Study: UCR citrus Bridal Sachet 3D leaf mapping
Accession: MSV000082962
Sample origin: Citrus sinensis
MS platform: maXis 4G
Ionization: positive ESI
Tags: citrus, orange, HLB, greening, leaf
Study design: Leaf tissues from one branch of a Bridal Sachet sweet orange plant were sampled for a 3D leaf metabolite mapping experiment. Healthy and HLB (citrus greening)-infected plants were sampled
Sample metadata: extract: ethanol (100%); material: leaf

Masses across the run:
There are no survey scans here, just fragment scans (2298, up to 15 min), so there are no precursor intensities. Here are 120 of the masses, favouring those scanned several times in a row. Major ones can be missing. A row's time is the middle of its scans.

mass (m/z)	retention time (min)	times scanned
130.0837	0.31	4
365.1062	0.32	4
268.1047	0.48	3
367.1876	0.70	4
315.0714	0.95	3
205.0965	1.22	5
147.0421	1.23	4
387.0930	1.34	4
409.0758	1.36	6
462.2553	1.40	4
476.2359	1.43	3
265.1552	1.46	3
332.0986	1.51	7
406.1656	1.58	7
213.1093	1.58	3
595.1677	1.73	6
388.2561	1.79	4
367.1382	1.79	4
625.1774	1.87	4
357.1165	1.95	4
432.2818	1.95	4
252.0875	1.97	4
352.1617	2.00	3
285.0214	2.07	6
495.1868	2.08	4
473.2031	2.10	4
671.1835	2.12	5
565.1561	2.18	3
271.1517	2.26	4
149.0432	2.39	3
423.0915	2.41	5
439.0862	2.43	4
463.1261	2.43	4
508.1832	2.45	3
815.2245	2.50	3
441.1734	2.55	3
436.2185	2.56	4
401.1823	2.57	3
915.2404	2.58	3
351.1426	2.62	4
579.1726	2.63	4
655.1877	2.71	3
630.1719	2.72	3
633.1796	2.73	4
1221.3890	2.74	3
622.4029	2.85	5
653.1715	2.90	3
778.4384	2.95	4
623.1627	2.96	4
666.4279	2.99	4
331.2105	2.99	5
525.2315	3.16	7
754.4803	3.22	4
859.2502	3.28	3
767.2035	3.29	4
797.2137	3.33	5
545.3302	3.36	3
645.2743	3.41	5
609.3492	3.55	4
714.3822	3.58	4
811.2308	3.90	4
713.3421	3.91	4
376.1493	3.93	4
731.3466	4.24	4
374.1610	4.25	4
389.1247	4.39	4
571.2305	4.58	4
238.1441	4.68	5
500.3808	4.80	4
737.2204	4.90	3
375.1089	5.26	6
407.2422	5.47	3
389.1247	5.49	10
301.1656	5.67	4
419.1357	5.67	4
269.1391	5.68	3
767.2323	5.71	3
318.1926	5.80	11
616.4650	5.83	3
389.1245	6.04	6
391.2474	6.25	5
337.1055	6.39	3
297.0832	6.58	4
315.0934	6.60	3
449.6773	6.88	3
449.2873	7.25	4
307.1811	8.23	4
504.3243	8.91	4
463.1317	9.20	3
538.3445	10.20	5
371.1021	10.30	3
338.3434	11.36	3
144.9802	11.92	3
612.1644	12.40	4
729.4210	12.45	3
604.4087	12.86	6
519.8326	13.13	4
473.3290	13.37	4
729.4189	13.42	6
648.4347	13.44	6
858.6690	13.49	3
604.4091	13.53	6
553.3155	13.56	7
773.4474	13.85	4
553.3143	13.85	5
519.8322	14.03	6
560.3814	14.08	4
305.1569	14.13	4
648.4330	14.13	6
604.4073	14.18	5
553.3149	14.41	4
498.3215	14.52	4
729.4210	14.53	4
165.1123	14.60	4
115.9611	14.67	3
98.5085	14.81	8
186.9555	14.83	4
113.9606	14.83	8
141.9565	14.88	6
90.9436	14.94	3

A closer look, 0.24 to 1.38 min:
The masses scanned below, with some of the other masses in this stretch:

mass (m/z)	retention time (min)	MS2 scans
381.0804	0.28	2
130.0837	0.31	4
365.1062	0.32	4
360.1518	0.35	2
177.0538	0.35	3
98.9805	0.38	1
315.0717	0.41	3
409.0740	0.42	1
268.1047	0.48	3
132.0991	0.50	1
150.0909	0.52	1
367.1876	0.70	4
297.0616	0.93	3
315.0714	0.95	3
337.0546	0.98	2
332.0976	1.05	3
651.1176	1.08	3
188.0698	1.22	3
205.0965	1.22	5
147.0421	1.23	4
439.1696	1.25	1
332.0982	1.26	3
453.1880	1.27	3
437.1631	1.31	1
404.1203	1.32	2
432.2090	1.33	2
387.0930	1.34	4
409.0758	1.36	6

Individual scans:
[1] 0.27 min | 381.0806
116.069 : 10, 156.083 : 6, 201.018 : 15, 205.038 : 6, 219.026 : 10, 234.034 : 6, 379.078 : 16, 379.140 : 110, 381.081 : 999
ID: Best ion formula, uncertain: C12H22KO11+. Another ion of the same compound would help confirm this.

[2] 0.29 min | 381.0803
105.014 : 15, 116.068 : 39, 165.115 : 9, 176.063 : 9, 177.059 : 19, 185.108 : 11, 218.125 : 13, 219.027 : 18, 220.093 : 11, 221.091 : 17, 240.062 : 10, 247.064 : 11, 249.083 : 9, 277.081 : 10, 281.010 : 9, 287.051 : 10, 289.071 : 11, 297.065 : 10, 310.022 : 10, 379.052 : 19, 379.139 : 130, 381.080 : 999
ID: Best ion formula, uncertain: C12H22KO11+. Another ion of the same compound would help confirm this.

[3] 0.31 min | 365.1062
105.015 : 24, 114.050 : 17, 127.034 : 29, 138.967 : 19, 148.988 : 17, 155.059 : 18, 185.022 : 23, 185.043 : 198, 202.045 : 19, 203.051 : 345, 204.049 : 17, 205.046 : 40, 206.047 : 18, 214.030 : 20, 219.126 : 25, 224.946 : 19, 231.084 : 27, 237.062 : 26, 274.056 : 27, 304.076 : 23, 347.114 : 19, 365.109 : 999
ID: Neutral losses: C6H10O5 to 203.051, C6H12O6 to 185.043.

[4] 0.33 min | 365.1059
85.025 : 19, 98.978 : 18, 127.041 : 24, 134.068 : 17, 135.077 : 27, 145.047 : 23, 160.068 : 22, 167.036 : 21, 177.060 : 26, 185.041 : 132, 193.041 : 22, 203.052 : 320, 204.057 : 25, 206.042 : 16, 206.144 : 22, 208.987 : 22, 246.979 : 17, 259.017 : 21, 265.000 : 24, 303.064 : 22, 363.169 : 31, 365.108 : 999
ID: Neutral losses: C6H10O5 to 203.052, C6H12O6 to 185.041.

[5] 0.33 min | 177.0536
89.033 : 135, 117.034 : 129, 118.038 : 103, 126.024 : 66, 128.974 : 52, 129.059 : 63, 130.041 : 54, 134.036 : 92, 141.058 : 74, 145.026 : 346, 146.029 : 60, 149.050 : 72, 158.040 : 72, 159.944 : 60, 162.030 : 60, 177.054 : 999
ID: Best ion formula, uncertain: C10H9O3+.

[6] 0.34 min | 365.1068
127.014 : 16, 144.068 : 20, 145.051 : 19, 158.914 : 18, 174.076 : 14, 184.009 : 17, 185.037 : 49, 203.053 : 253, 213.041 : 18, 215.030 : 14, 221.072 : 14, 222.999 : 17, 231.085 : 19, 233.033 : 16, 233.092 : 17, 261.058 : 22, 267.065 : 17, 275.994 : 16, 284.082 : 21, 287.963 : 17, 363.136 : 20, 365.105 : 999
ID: Best ion formula, uncertain: C12H22NaO11+.
Peak formulas, by exact mass:
- 203.053 C6H12NaO6+
- 267.065 C7H16NaO9+
- 365.105 C12H22NaO11+ precursor

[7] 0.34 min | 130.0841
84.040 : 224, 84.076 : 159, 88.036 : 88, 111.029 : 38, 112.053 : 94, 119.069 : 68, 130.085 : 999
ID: Best ion formula, uncertain: C6H12NO2+.

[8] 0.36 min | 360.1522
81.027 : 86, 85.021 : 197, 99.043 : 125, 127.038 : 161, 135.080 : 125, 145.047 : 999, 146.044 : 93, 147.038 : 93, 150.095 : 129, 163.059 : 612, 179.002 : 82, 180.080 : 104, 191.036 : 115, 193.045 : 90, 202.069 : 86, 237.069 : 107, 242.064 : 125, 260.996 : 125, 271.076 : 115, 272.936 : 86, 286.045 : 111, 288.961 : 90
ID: Best ion formula, uncertain: C12H26NO11+. Some main peaks are unassigned, so the spectrum may be mixed.

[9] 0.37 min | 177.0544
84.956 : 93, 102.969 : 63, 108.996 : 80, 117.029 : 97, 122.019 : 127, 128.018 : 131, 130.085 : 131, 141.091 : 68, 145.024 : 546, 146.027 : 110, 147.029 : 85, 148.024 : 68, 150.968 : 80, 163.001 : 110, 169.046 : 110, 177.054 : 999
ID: Best ion formula, uncertain: C10H9O3+.

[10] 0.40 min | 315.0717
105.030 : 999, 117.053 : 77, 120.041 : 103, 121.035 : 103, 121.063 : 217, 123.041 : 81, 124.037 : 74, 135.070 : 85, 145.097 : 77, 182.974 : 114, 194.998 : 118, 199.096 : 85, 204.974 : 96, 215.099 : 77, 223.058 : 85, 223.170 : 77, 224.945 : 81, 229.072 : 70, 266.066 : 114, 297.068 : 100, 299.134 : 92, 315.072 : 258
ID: Best ion formula, uncertain: C14H11N4O5+. A better scan would help confirm this.
Peak formulas, by exact mass:
- 105.030 C2H5N2O3+
- 199.096 C11H11N4+
- 315.072 C14H11N4O5+ precursor

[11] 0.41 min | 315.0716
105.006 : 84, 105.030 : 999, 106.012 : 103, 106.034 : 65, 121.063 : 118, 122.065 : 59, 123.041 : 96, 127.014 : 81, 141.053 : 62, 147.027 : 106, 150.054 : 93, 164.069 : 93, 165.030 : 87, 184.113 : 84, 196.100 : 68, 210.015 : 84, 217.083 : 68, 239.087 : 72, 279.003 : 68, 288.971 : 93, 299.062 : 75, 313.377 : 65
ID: Best ion formula, uncertain: C14H11N4O5+. A better scan would help confirm this.
Peak formulas, by exact mass:
- 105.030 C2H5N2O3+
- 106.012 C2H4NO4+
- 127.014 C4H3N2O3+
- 150.054 C8H8NO2+
- 165.030 C7H5N2O3+
- 210.015 C7H4N3O5+

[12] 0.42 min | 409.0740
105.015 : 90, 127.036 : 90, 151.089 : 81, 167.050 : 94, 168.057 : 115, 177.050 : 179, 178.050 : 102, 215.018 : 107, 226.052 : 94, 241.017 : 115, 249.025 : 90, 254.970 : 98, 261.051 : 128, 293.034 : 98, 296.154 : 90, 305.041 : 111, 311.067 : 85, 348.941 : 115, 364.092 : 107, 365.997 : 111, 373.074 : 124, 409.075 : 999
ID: The ion is C16H18NaO11+. Another ion of the same compound would help confirm this.

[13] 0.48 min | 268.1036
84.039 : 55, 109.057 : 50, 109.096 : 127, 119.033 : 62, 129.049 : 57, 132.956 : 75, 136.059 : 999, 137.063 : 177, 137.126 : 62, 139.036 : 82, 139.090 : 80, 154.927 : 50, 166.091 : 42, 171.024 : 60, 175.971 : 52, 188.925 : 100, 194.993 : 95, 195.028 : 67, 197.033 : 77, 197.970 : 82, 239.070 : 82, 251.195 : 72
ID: Likely formula C10H13N5O4 ([M+H]+, ion C10H14N5O4+).
Possible structures for C10H13N5O4 [M+H]+ (probability):
- Adenosine, Nc1ncnc2c1ncn2C1OC(CO)C(O)C1O: 0.10
- 2-(hydroxymethyl)-5-(2-imino-1H-purin-9-yl)oxolane-3,4-diol, N=c1nc2c(c[nH]1)ncn2C1OC(CO)C(O)C1O: 0.03
- other: 0.87
Peak formulas, by exact mass:
- 119.033 C4H7O4+
- 136.059 C4H10NO4+

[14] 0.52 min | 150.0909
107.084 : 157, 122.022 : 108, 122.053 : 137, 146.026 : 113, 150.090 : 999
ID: Best ion formula, uncertain: C9H12NO+.

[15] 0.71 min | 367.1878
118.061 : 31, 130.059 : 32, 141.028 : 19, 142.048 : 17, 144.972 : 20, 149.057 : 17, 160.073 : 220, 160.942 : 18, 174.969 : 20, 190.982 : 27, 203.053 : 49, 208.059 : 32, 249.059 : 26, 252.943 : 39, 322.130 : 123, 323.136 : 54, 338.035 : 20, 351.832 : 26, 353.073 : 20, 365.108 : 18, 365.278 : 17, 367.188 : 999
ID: Likely formula C18H26N2O6 ([M+H]+, ion C18H27N2O6+). A better scan would help confirm this.
Possible structures for C18H26N2O6 [M+H]+ (probability):
- CN(C)CCc1c[nH]c2ccc(OC3OC(CO)C(O)C(O)C3O)cc12: 0.48
- CN(C)CCc1c[nH]c2cc(OC3OC(CO)C(O)C(O)C3O)ccc12: 0.17
- other: 0.35
Peak formulas, by exact mass:
- 141.028 C5H5N2O3+
- 142.048 C6H8NO3+
- 203.053 C8H11O6+
- 208.059 C10H10NO4+
- 322.130 C16H20NO6+
- 367.188 C18H27N2O6+ precursor

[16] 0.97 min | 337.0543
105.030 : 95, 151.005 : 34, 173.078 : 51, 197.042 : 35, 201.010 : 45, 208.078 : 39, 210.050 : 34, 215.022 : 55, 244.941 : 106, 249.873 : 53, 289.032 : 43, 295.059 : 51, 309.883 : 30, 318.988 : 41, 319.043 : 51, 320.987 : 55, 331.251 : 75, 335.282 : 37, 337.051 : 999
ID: The ion is C13H14NaO9+. Another ion of the same compound would help confirm this.

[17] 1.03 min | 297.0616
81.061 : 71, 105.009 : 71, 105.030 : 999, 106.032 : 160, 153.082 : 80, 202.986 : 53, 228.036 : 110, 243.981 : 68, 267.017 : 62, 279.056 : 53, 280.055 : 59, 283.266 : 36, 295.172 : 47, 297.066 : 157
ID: Best ion formula, uncertain: C13H13O8+. A better scan would help confirm this. Some main peaks are unassigned, so the spectrum may be mixed.

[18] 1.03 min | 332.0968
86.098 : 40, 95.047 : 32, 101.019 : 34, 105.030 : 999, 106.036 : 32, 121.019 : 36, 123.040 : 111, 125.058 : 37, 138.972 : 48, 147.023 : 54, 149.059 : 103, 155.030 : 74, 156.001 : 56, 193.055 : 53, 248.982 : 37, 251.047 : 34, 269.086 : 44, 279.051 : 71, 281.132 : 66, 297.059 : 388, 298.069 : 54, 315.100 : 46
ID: The ion is C13H18NO9+. A better scan would help confirm this. Some main peaks are unassigned, so the spectrum may be mixed.

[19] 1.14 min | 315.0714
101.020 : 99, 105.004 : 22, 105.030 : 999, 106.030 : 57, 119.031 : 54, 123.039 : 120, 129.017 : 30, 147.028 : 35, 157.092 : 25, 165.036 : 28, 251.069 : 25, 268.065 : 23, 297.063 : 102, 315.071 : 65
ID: The ion is C13H15O9+. Another ion of the same compound would help confirm this. Some main peaks are unassigned, so the spectrum may be mixed.

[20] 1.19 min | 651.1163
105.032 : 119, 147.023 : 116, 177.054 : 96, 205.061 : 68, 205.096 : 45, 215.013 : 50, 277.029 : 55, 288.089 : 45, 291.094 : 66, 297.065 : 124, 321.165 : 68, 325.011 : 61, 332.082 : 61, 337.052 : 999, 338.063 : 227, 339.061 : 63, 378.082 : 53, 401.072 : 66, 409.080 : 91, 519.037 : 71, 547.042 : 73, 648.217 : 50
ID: Best ion formula, uncertain: C26H28NaO18+. A better scan would help confirm this.
Peak formulas, by exact mass:
- 177.054 C10H9O3+
- 205.061 C13H10NaO+
- 291.094 C8H19O11+
- 409.080 C11H21O16+
- 519.037 C20H16NaO15+

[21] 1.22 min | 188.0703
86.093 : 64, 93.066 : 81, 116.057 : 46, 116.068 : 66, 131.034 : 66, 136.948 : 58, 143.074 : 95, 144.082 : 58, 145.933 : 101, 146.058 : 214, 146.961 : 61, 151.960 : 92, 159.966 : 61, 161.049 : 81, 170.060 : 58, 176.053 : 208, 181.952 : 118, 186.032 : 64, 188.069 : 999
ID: Best ion formula, uncertain: C11H10NO2+.

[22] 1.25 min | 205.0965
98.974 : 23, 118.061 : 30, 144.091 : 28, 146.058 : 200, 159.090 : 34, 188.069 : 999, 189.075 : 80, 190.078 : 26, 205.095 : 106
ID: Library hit: Tryptophan; C11H12N2O2; [M+H]+; NC(Cc1c[nH]c2ccccc12)C(=O)O. The spectrum does not separate it from O=C(O)CNCc1c[nH]c2ccccc12.
Peak formulas, by exact mass:
- 146.058 C9H8NO+
- 159.090 C10H11N2+
- 188.069 C11H10NO2+
- 205.095 C11H13N2O2+ precursor

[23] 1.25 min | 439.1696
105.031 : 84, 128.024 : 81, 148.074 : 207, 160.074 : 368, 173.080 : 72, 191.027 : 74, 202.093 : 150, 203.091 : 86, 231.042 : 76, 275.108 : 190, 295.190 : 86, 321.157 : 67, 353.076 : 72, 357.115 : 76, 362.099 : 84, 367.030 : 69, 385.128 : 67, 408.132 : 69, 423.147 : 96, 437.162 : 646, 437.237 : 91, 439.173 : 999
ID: Likely formula C20H26N2O9 ([M+H]+, ion C20H27N2O9+). A better scan would help confirm this.
Possible structures for C20H26N2O9 [M+H]+ (probability):
- CNCCc1c[nH]c2ccc(OC3OC(COC(=O)CC(=O)O)C(O)C(O)C3O)cc12 (in silico): 0.16
- other: 0.84
Peak formulas, by exact mass:
- 105.031 C2H5N2O3+
- 148.074 C9H10NO+
- 160.074 C10H10NO+
- 173.080 C8H13O4+
- 203.091 C9H15O5+
- 295.190 C17H27O4+
- 357.115 C16H21O9+
- 439.173 C20H27N2O9+ precursor

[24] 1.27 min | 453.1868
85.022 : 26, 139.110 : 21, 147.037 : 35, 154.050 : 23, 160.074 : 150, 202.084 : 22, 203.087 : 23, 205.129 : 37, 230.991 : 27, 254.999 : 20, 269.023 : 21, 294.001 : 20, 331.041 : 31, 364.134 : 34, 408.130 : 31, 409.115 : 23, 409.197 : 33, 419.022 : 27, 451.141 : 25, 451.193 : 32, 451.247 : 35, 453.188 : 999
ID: Likely formula C21H28N2O9 ([M+H]+, ion C21H29N2O9+). A better scan would help confirm this.
Possible structures for C21H28N2O9 [M+H]+ (probability):
- CN(C)CCc1c[nH]c2ccc(OC3OC(COC(=O)CC(=O)O)C(O)C(O)C3O)cc12 (in silico): 0.10
- CN(C)CCc1c[nH]c2cccc(OC3OC(COC(=O)CC(=O)O)C(O)C(O)C3O)c12 (in silico): 0.05
- other: 0.85
Peak formulas, by exact mass:
- 139.110 C9H15O+
- 154.050 C7H8NO3+
- 160.074 C10H10NO+
- 202.084 C12H12NO2+
- 408.130 C19H22NO9+
- 409.197 C20H29N2O7+
- 453.188 C21H29N2O9+ precursor

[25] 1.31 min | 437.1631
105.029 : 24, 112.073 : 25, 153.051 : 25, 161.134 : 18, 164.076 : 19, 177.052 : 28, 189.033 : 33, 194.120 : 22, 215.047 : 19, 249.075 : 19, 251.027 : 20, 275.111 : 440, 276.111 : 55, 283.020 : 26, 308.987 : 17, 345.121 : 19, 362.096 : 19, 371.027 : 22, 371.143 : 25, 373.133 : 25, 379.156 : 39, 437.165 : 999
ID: Likely formula C16H30O12 ([M+Na]+, ion C16H30NaO12+). Another ion of the same compound would help confirm this.
Peak formulas, by exact mass:
- 153.051 C6H10NaO3+
- 249.075 C13H13O5+
- 373.133 C13H25O12+
- 437.165 C16H30NaO12+ precursor

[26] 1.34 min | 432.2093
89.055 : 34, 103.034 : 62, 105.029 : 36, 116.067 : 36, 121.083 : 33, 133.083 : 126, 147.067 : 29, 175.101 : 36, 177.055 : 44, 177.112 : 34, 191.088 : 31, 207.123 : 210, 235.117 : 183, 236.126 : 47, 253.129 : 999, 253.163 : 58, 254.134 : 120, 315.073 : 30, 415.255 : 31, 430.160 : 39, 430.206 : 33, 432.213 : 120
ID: Comes out with scan 25, and together they fit one molecule, C16H30O12, as [M+Na]+ there and [M+NH4]+ here. So this ion is probably C16H34NO12+.
Peak formulas, by exact mass:
- 177.055 C10H9O3+
- 207.123 C9H19O5+
- 235.117 C10H19O6+
- 236.126 C13H18NO3+
- 253.129 C10H21O7+
- 253.163 C11H25O6+

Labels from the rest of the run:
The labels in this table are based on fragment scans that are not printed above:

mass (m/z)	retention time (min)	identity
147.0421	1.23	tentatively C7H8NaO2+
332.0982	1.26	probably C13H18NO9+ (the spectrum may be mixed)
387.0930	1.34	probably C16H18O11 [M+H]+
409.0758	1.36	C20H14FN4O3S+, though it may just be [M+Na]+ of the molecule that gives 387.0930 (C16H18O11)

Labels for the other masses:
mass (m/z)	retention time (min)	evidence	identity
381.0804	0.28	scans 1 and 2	tentatively C12H22KO11+
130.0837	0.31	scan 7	tentatively C6H12NO2+
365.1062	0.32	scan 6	tentatively C12H22NaO11+
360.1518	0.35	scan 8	tentatively C12H26NO11+ (the spectrum may be mixed)
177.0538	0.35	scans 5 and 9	tentatively C10H9O3+
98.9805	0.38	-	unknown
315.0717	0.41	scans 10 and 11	tentatively C14H11N4O5+
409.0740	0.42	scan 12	probably C16H18NaO11+
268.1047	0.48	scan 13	probably C10H13N5O4 [M+H]+
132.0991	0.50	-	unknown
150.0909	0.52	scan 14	tentatively C9H12NO+
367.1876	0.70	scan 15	probably C18H26N2O6 [M+H]+
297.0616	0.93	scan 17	tentatively C13H13O8+ (the spectrum may be mixed)
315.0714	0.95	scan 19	probably C13H15O9+ (the spectrum may be mixed)
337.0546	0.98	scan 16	probably C13H14NaO9+
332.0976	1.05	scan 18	probably C13H18NO9+ (the spectrum may be mixed)
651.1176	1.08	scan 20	tentatively C26H28NaO18+
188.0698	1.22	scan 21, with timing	probably [M+H-NH3]+ of the molecule that gives 205.0965 (putatively Tryptophan or an isomer)
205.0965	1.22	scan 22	putatively Tryptophan or an isomer, C11H12N2O2 [M+H]+
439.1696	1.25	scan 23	probably C20H26N2O9 [M+H]+
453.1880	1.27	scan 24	probably C21H28N2O9 [M+H]+
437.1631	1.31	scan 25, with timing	probably [M+Na]+ of the molecule that gives 432.2090 (C16H30O12)
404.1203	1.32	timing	probably [M+NH4]+ of the molecule that gives 387.0930 (C16H18O11)
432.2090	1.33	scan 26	probably C16H30O12 [M+NH4]+

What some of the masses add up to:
- At 1.22 min, 2 masses probably come from one molecule, putatively Tryptophan or an isomer (C11H12N2O2): 205.0965 [M+H]+ and 188.0698 [M+H-NH3]+.
- At 1.33 min, 2 masses probably come from one molecule, C16H30O12: 432.2090 [M+NH4]+ and 437.1631 [M+Na]+.
- At 1.34 min, 2 masses probably come from one molecule, C16H18O11: 387.0930 [M+H]+ and 404.1203 [M+NH4]+.